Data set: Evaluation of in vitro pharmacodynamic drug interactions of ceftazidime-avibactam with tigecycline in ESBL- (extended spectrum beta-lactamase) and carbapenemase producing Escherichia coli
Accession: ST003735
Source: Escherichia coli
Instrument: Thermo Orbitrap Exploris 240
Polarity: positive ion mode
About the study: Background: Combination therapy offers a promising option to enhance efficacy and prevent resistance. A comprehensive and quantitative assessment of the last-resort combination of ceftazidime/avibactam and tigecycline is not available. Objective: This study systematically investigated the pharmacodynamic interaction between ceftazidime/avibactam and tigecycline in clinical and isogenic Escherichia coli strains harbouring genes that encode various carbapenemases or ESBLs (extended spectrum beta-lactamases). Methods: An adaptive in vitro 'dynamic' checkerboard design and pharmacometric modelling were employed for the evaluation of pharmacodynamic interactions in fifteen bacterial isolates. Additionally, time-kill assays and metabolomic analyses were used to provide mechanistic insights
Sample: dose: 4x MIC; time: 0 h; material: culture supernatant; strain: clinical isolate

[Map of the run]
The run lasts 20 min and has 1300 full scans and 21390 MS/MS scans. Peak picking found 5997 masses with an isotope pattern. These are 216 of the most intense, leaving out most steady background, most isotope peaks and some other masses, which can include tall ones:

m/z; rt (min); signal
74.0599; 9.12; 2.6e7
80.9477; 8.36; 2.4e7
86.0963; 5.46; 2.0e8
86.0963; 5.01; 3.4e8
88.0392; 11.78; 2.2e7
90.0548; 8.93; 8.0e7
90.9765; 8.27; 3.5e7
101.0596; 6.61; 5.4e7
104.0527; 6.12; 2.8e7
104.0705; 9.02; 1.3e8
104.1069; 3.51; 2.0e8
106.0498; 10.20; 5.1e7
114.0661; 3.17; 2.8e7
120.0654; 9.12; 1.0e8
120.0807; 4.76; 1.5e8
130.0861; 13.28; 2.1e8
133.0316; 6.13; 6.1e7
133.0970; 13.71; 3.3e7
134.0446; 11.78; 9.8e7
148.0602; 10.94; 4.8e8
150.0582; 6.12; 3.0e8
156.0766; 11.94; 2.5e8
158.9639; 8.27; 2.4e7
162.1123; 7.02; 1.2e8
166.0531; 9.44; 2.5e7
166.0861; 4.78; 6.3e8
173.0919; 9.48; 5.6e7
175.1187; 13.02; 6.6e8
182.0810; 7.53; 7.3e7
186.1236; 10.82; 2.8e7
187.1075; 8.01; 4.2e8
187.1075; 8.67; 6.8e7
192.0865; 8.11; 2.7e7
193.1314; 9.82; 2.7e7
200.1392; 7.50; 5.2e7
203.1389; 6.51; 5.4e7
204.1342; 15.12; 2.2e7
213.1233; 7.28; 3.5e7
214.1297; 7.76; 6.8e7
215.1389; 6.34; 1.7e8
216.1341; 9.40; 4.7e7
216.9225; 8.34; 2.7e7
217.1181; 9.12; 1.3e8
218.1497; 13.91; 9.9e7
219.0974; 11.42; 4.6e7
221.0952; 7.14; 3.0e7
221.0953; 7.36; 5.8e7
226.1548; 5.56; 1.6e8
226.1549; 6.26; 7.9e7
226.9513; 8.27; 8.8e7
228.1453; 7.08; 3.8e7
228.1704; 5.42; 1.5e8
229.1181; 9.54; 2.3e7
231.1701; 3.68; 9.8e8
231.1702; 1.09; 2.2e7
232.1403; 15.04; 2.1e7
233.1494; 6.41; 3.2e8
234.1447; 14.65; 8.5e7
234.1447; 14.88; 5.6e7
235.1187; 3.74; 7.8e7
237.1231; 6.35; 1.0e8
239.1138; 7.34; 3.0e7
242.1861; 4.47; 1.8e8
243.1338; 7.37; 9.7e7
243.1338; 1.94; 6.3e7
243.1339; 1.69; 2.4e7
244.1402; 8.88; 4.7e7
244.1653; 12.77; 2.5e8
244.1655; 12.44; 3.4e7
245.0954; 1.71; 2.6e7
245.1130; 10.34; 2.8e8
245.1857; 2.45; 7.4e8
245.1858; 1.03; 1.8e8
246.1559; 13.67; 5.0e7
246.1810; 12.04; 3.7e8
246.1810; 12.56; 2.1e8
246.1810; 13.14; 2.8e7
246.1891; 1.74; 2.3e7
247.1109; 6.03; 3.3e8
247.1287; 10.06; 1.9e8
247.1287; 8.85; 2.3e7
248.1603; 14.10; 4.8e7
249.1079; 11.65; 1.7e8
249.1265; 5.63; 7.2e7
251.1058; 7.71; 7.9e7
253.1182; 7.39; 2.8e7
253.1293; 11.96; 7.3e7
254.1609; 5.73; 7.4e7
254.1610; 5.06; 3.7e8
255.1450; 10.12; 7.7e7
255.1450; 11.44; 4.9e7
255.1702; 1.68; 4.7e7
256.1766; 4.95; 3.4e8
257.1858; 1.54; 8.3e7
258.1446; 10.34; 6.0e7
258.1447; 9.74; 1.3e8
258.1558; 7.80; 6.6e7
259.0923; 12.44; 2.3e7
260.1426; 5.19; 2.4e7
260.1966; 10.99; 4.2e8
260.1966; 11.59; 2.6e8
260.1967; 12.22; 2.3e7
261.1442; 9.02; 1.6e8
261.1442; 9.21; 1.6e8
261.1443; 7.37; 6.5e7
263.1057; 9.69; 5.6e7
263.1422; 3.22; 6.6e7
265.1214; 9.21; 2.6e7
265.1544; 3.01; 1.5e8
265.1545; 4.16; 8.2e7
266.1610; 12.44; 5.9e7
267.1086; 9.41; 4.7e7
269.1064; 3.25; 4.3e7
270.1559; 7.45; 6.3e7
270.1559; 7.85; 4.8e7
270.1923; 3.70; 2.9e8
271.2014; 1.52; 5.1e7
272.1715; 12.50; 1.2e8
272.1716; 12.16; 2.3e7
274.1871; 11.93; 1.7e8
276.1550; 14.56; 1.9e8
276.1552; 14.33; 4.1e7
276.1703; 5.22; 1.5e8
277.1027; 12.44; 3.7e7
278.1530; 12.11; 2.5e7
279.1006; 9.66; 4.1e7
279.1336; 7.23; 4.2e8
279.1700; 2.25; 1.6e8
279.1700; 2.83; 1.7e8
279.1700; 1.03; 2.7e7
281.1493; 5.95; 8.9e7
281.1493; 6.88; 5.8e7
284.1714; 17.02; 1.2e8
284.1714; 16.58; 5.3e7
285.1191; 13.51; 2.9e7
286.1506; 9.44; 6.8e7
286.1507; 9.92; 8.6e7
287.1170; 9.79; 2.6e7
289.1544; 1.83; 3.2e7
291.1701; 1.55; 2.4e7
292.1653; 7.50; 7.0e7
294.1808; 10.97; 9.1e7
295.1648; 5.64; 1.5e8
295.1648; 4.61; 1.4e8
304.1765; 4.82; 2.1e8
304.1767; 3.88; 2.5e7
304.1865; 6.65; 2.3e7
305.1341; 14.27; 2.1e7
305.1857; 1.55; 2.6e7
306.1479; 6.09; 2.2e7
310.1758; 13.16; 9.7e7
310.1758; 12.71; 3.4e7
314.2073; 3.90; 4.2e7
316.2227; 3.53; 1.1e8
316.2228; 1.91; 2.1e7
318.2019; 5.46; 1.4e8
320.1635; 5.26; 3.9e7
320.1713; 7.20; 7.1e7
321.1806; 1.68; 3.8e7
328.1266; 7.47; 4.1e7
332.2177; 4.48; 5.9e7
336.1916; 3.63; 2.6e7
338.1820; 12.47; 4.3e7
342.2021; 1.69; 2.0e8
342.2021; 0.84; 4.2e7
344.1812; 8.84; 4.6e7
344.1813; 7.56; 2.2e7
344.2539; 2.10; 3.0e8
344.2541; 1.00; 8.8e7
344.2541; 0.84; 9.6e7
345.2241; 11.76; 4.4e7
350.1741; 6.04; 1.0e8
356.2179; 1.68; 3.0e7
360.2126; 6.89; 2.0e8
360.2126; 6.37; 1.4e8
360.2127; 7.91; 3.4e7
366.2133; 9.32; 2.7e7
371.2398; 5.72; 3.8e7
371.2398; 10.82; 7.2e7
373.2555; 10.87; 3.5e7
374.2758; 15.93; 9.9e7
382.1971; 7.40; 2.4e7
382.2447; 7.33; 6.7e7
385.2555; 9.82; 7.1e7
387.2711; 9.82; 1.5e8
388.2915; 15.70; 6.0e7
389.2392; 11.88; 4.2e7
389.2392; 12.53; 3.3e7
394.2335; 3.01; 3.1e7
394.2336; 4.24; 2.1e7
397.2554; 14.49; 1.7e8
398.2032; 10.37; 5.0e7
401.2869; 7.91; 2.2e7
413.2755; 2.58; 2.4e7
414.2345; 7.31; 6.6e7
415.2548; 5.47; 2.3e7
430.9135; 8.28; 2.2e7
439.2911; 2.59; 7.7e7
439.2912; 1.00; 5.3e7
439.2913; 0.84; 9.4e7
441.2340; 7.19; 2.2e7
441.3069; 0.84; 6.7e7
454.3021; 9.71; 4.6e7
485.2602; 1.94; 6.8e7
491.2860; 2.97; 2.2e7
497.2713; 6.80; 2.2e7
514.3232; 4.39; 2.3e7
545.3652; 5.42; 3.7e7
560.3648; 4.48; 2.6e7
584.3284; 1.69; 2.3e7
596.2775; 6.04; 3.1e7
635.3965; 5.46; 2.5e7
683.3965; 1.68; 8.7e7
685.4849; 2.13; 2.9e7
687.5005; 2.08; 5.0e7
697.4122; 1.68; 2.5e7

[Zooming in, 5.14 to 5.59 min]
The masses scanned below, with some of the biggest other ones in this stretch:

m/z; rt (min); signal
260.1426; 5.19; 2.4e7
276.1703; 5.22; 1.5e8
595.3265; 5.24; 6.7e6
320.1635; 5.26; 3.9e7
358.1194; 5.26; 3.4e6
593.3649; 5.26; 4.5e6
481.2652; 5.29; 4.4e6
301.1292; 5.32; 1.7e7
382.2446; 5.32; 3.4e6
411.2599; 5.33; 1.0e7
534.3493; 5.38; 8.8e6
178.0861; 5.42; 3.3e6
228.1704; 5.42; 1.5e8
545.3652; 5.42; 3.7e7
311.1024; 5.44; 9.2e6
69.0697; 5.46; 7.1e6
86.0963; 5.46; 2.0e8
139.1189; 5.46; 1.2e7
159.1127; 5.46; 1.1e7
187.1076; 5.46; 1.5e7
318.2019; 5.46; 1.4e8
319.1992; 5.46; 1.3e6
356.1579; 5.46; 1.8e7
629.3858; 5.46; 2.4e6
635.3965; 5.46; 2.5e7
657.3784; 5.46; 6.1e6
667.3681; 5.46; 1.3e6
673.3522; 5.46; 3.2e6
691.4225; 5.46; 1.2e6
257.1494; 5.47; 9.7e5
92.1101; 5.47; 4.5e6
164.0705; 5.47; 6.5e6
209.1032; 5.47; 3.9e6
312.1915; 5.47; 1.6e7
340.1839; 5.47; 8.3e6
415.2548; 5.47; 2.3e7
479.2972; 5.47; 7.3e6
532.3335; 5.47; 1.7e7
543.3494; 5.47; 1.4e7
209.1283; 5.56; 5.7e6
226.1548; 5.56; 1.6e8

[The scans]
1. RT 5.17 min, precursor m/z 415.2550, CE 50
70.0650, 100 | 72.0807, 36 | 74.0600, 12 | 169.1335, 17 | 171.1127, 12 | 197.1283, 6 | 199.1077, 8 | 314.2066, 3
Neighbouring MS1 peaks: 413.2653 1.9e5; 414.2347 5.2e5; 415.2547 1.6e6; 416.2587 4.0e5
Likely formula C19H34N4O6 ([M+H]+, ion C19H35N4O6+). Likely class: Polypeptides.
Chance of each structure for C19H34N4O6 [M+H]+: CC(C)C(NC(=O)C(NC(=O)C1CCCN1C(=O)C(N)C(C)O)C(C)C)C(=O)O (in silico) (21%); none of these (79%)
Assigned peaks: 70.0650: C4H8N+; 72.0807: C4H10N+; 74.0600: C3H8NO+; 169.1335: C9H17N2O+; 171.1127: C8H15N2O2+; 197.1283: C10H17N2O2+; 199.1077: C9H15N2O3+

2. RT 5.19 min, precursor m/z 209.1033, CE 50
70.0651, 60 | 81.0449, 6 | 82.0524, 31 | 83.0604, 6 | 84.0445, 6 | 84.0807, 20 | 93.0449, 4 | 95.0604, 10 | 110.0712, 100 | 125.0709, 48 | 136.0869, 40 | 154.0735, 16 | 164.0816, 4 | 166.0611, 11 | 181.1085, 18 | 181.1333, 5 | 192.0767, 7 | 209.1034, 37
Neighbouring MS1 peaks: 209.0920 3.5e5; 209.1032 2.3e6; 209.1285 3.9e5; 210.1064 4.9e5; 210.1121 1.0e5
Composition C9H13N4O2+; not identified further. Likely class: Carboxylic acids and derivatives.
Assigned peaks: 70.0651: C4H8N+ (loss of C5H5N3O2); 81.0449: C4H5N2+ (loss of C5H8N2O2); 83.0604: C4H7N2+ (loss of C5H6N2O2); 84.0445: C4H6NO+ (loss of C5H7N3O); 84.0807: C5H10N+ (loss of C4H3N3O2); 95.0604: C5H7N2+ (loss of C4H6N2O2); 110.0712: C5H8N3+ (loss of C4H5NO2); 125.0709: C6H9N2O+ (loss of C3H4N2O); 136.0869: C7H10N3+ (loss of C2H3NO2); 154.0735: C7H10N2O2+•; 164.0816: C8H10N3O+ (loss of CH3NO); 166.0611: C7H8N3O2+ (loss of C2H5N); 181.1085: C8H13N4O+ (loss of CO); 192.0767: C9H10N3O2+ (loss of NH3); 209.1034: C9H13N4O2+ (precursor)

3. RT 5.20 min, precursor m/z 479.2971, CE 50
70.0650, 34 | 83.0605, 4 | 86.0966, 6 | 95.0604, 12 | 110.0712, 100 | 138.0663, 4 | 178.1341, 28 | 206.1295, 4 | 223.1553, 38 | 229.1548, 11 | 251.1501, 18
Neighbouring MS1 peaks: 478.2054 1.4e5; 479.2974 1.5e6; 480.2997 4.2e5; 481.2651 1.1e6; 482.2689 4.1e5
Composition C23H39N6O5+; not identified further. Likely class: Polypeptides.
Assigned peaks: 70.0650: C4H8N+; 83.0605: C4H7N2+; 86.0966: C5H12N+; 95.0604: C5H7N2+; 110.0712: C5H8N3+; 178.1341: C10H16N3+; 206.1295: C11H16N3O+; 223.1553: C11H19N4O+; 229.1548: C11H21N2O3+; 251.1501: C12H19N4O2+

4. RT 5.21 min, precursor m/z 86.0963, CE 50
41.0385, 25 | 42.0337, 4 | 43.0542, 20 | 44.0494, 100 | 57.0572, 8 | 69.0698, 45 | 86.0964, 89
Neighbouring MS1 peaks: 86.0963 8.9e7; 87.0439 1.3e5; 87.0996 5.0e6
Composition C5H12N+; not identified further. May be an in-source fragment.
Assigned peaks: 41.0385: C3H5+ (loss of C2H7N); 42.0337: C2H4N+ (loss of C3H8); 43.0542: C3H7+ (loss of C2H5N); 44.0494: C2H6N+ (loss of C3H6); 69.0698: C5H9+ (loss of NH3); 86.0964: C5H12N+ (precursor)

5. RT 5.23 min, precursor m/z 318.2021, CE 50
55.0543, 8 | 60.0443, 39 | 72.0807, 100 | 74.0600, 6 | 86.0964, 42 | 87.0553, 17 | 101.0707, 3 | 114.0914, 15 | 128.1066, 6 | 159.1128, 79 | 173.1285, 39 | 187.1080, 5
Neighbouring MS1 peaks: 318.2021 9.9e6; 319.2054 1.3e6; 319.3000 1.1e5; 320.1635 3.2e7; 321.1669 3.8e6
Likely formula C14H27N3O5 ([M+H]+, ion C14H28N3O5+). Likely class: Carboxylic acids and derivatives.
Chance of each structure for C14H27N3O5 [M+H]+: Ser-Val-Leu, CC(C)CC(NC(=O)C(NC(=O)C(N)CO)C(C)C)C(=O)O (12%); Ser-Leu-Val, CC(C)CC(NC(=O)C(N)CO)C(=O)NC(C(=O)O)C(C)C (6%); Ser-Val-Ile, CCC(C)C(NC(=O)C(NC(=O)C(N)CO)C(C)C)C(=O)O (4%); none of these (78%)
Assigned peaks: 55.0543: C4H7+; 60.0443: C2H6NO+; 72.0807: C4H10N+; 74.0600: C3H8NO+; 86.0964: C5H12N+; 87.0553: C3H7N2O+; 114.0914: C6H12NO+; 128.1066: C7H14NO+ (loss of C7H14N2O4); 159.1128: C7H15N2O2+ (loss of C7H13NO3); 173.1285: C8H17N2O2+ (loss of C6H11NO3); 187.1080: C8H15N2O3+ (loss of C6H13NO2)

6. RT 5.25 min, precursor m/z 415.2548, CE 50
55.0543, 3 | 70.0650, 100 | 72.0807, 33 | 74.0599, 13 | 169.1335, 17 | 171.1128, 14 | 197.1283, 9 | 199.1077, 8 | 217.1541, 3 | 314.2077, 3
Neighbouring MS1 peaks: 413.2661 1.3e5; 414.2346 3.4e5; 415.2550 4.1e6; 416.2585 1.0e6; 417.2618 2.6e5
Likely formula C19H34N4O6 ([M+H]+, ion C19H35N4O6+). Likely class: Polypeptides.
Chance of each structure for C19H34N4O6 [M+H]+: CC(C)C(NC(=O)C(NC(=O)C1CCCN1C(=O)C(N)C(C)O)C(C)C)C(=O)O (in silico) (21%); none of these (79%)
Assigned peaks: 70.0650: C4H8N+; 72.0807: C4H10N+; 74.0599: C3H8NO+; 169.1335: C9H17N2O+; 171.1128: C8H15N2O2+; 197.1283: C10H17N2O2+; 199.1077: C9H15N2O3+

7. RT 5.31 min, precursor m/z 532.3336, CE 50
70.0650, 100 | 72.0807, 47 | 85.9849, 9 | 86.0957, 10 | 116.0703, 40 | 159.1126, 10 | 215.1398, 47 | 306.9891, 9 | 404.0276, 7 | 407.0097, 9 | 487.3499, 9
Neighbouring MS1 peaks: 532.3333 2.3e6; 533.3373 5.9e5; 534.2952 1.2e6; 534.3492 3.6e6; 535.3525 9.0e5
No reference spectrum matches. No formula scored well. Low-mass fragments fit 159.1126 C7H15N2O2+, 116.0703 C5H10NO2+, 72.0807 C4H10N+, 70.0650 C4H8N+. Possible markers: 70.0650 (proline immonium).

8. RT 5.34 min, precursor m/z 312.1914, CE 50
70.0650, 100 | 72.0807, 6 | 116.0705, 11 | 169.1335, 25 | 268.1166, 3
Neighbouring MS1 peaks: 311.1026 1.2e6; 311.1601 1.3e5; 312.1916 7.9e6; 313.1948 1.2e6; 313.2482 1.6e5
[M+H]+ of C15H25N3O4; a weak lead is Pro-Val-Pro, CC(C)C(NC(=O)C1CCCN1)C(=O)N1CCCC1C(=O)O or something close to it. Likely class: Carboxylic acids and derivatives.
Assigned peaks: 70.0650: C4H8N+; 72.0807: C4H10N+; 116.0705: C5H10NO2+ (loss of C10H16N2O2); 169.1335: C9H17N2O+ (loss of C6H9NO3)

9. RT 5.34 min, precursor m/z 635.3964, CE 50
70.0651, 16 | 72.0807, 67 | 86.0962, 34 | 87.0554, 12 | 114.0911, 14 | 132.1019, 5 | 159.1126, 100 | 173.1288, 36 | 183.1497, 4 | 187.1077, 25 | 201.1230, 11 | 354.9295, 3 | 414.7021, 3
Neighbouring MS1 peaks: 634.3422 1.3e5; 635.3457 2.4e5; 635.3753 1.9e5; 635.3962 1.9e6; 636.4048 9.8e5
Comes out with scan 5, and the two masses fit one molecule, C14H27N3O5, as [M+H]+ there and [2M+H]+ here. That would make the ion C28H55N6O10+.
Assigned peaks: 70.0651: C4H8N+; 72.0807: C4H10N+; 86.0962: C5H12N+; 87.0554: C3H7N2O+; 114.0911: C6H12NO+; 132.1019: C6H14NO2+; 159.1126: C7H15N2O2+; 173.1288: C8H17N2O2+; 183.1497: C10H19N2O+; 187.1077: C8H15N2O3+; 201.1230: C9H17N2O3+

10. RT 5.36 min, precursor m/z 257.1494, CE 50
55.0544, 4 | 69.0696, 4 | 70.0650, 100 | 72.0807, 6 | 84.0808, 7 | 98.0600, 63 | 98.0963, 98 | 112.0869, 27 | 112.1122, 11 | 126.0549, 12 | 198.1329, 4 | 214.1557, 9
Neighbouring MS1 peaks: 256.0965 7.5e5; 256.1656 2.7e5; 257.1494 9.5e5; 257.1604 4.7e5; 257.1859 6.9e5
Likely formula C12H20N2O4 ([M+H]+, ion C12H21N2O4+). Likely class: Carboxylic acids and derivatives. The spectrum may be mixed.
Chance of each structure for C12H20N2O4 [M+H]+: CCC(C)C(NC(=O)C1CCCN1C=O)C(=O)O (in silico) (8%); CC(C)CC(NC(=O)C1CCCN1C=O)C(=O)O (in silico) (7%); none of these (85%)
Assigned peaks: 70.0650: C4H8N+ (loss of C8H13NO4); 72.0807: C4H10N+ (loss of C8H11NO4); 84.0808: C5H10N+ (loss of C7H11NO4); 98.0600: C5H8NO+ (loss of C7H13NO3); 98.0963: C6H12N+ (loss of C6H9NO4); 112.1122: C7H14N+ (loss of C5H7NO4); 126.0549: C6H8NO2+ (loss of C6H13NO2)

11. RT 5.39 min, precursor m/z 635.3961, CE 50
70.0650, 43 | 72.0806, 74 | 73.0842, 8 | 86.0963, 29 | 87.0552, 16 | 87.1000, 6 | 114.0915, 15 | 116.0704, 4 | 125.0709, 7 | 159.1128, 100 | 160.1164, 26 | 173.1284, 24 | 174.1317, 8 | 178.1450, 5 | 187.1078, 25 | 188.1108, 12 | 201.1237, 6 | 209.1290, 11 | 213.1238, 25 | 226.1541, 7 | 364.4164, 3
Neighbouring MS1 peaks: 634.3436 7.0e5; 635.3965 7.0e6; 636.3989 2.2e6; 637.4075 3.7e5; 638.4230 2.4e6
Comes out with scan 5, and together they fit one molecule, C14H27N3O5, as [M+H]+ there and [2M+H]+ here. So this ion is probably C28H55N6O10+.
Assigned peaks: 70.0650: C4H8N+; 72.0806: C4H10N+; 86.0963: C5H12N+; 87.0552: C3H7N2O+; 114.0915: C6H12NO+; 116.0704: C5H10NO2+; 125.0709: C6H9N2O+; 159.1128: C7H15N2O2+; 173.1284: C8H17N2O2+; 187.1078: C8H15N2O3+; 201.1237: C9H17N2O3+; 209.1290: C11H17N2O2+; 213.1238: C10H17N2O3+; 226.1541: C11H20N3O2+

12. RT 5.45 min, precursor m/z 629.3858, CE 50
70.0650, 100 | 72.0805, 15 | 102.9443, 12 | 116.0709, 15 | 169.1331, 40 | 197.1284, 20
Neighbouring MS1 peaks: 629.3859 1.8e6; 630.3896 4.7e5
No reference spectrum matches. Formula candidates: C29H53N6O9+, score 0.20. Low-mass fragments fit 169.1331 C9H17N2O+, 116.0709 C5H10NO2+, 72.0805 C4H10N+, 70.0650 C4H8N+. Possible markers: 70.0650 (proline immonium).

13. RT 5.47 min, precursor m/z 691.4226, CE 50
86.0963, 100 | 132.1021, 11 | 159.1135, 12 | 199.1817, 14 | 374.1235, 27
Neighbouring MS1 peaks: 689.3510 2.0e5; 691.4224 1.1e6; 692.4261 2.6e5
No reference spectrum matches. No formula scored well. Low-mass fragments fit 132.1021 C6H14NO2+, 86.0963 C5H12N+. Possible markers: 86.0963 (leucine or isoleucine immonium).

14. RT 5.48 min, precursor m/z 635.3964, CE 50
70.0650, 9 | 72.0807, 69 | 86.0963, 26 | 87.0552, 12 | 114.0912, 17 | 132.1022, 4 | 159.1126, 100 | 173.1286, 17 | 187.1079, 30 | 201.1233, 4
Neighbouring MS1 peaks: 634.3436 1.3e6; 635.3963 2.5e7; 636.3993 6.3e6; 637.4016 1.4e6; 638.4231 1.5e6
This mass peaks at the same time as that of scan 5, and the two masses fit one molecule, C14H27N3O5, as [M+H]+ there and [2M+H]+ here. So this ion is probably C28H55N6O10+.
Assigned peaks: 70.0650: C4H8N+; 72.0807: C4H10N+; 86.0963: C5H12N+; 87.0552: C3H7N2O+; 114.0912: C6H12NO+; 132.1022: C6H14NO2+; 159.1126: C7H15N2O2+; 173.1286: C8H17N2O2+; 187.1079: C8H15N2O3+; 201.1233: C9H17N2O3+

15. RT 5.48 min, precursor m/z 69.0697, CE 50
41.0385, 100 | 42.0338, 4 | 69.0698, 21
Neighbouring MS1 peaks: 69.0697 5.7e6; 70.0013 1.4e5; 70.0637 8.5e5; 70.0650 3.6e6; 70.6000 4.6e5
This mass peaks at the same time as that of scan 4, whose fragments include this mass, so it may be a piece formed before the scan. Going by this scan only: Tentative composition C5H9+.
Chance of each structure for C5H10O [M+H-H2O]+: 2-methyl-3-buten-2-ol, C=CC(C)(C)O (11%); PRENOL, CC(C)=CCO (4%); none of these (85%)
Assigned peaks: 41.0385: C3H5+ (loss of C2H4); 69.0698: C5H9+ (precursor)

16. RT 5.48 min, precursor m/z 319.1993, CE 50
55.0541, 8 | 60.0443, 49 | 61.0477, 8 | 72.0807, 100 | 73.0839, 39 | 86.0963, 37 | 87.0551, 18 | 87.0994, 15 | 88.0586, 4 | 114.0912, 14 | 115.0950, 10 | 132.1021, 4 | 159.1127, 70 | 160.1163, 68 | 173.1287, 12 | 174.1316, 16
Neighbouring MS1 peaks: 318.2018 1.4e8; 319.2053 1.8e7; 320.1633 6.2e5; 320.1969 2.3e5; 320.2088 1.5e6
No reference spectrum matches. No formula scored well. Low-mass fragments fit 173.1287 C8H17N2O2+, 159.1127 C7H15N2O2+, 114.0912 C6H12NO+, 87.0551 C3H7N2O+, 86.0963 C5H12N+, 72.0807 C4H10N+, 60.0443 C2H6NO+, 55.0541 C4H7+. Possible markers: 86.0963 (leucine or isoleucine immonium). The spectrum may be mixed.

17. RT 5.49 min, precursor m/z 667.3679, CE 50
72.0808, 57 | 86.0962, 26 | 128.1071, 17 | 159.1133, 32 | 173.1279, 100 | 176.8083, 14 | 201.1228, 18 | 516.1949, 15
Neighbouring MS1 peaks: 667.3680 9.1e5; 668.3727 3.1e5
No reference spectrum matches. No formula scored well. Low-mass fragments fit 173.1279 C8H17N2O2+, 128.1071 C7H14NO+, 86.0962 C5H12N+, 72.0808 C4H10N+. Possible markers: 86.0962 (leucine or isoleucine immonium).

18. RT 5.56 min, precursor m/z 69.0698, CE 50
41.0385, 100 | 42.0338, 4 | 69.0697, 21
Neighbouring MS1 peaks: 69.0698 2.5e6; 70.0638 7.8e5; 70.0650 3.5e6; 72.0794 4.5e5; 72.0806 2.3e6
This mass peaks at the same time as that of scan 4, which has this ion among its fragments, so it may be a piece broken off in the ion source. Going by this scan only: Tentative composition C5H9+.
Chance of each structure for C5H10O [M+H-H2O]+: 2-methyl-3-buten-2-ol, C=CC(C)(C)O (11%); PRENOL, CC(C)=CCO (4%); none of these (85%)
Assigned peaks: 41.0385: C3H5+ (loss of C2H4); 69.0697: C5H9+ (precursor)

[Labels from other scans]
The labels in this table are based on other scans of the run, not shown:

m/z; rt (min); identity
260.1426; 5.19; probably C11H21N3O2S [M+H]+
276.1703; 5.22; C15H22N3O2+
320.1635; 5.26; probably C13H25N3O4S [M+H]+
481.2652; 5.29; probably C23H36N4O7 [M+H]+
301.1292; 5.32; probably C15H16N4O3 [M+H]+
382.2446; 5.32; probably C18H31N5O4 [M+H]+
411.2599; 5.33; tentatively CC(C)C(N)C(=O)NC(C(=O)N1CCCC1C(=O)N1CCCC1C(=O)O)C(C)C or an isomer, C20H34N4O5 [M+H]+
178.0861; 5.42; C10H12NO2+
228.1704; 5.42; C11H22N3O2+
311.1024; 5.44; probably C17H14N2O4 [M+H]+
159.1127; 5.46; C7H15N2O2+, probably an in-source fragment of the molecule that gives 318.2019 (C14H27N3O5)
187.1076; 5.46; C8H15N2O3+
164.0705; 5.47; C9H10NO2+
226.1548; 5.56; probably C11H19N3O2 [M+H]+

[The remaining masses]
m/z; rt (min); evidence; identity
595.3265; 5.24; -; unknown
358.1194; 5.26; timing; probably [M+K]+ of the molecule that gives 320.1635 (C13H25N3O4S)
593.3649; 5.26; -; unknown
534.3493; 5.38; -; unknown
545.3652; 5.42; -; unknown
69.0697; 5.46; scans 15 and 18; tentatively C5H9+
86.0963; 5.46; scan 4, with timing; C5H12N+, probably an in-source fragment of the molecule that gives 318.2019 (C14H27N3O5)
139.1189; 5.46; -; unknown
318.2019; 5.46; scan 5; probably C14H27N3O5 [M+H]+
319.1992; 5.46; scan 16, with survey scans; probably an isotope peak of 318.2019
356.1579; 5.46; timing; probably [M+K]+ of the molecule that gives 318.2019 (C14H27N3O5)
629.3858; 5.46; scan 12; unknown
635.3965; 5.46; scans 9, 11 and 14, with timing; probably [2M+H]+ of the molecule that gives 318.2019 (C14H27N3O5)
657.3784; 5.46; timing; probably [2M+Na]+ of the molecule that gives 318.2019 (C14H27N3O5)
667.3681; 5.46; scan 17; unknown
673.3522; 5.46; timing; probably [2M+K]+ of the molecule that gives 318.2019 (C14H27N3O5)
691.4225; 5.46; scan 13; unknown
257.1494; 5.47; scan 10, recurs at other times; probably C12H20N2O4 [M+H]+ (the spectrum may be mixed) (perhaps background, or a peak's tail)
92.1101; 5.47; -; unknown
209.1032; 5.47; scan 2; C9H13N4O2+
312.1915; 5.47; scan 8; tentatively Pro-Val-Pro or an isomer, C15H25N3O4 [M+H]+
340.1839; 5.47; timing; probably [M+Na]+ of the molecule that gives 318.2019 (C14H27N3O5)
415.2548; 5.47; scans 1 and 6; probably C19H34N4O6 [M+H]+
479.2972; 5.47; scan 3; C23H39N6O5+
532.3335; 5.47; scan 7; unknown
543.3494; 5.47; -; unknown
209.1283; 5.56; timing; probably [M+H-NH3]+ of the molecule that gives 226.1548 (C11H19N3O2)

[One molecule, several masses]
- At 5.26 min, 2 masses probably come from one molecule, C13H25N3O4S: 320.1635 [M+H]+ and 358.1194 [M+K]+.
- At 5.46 min, 8 masses probably come from one molecule, C14H27N3O5: 318.2019 [M+H]+, 340.1839 [M+Na]+, 356.1579 [M+K]+, 635.3965 [2M+H]+, 657.3784 [2M+Na]+, 673.3522 [2M+K]+, 86.0963 fragment and 159.1127 fragment.
- At 5.56 min, 2 masses probably come from one molecule, C11H19N3O2: 226.1548 [M+H]+ and 209.1283 [M+H-NH3]+.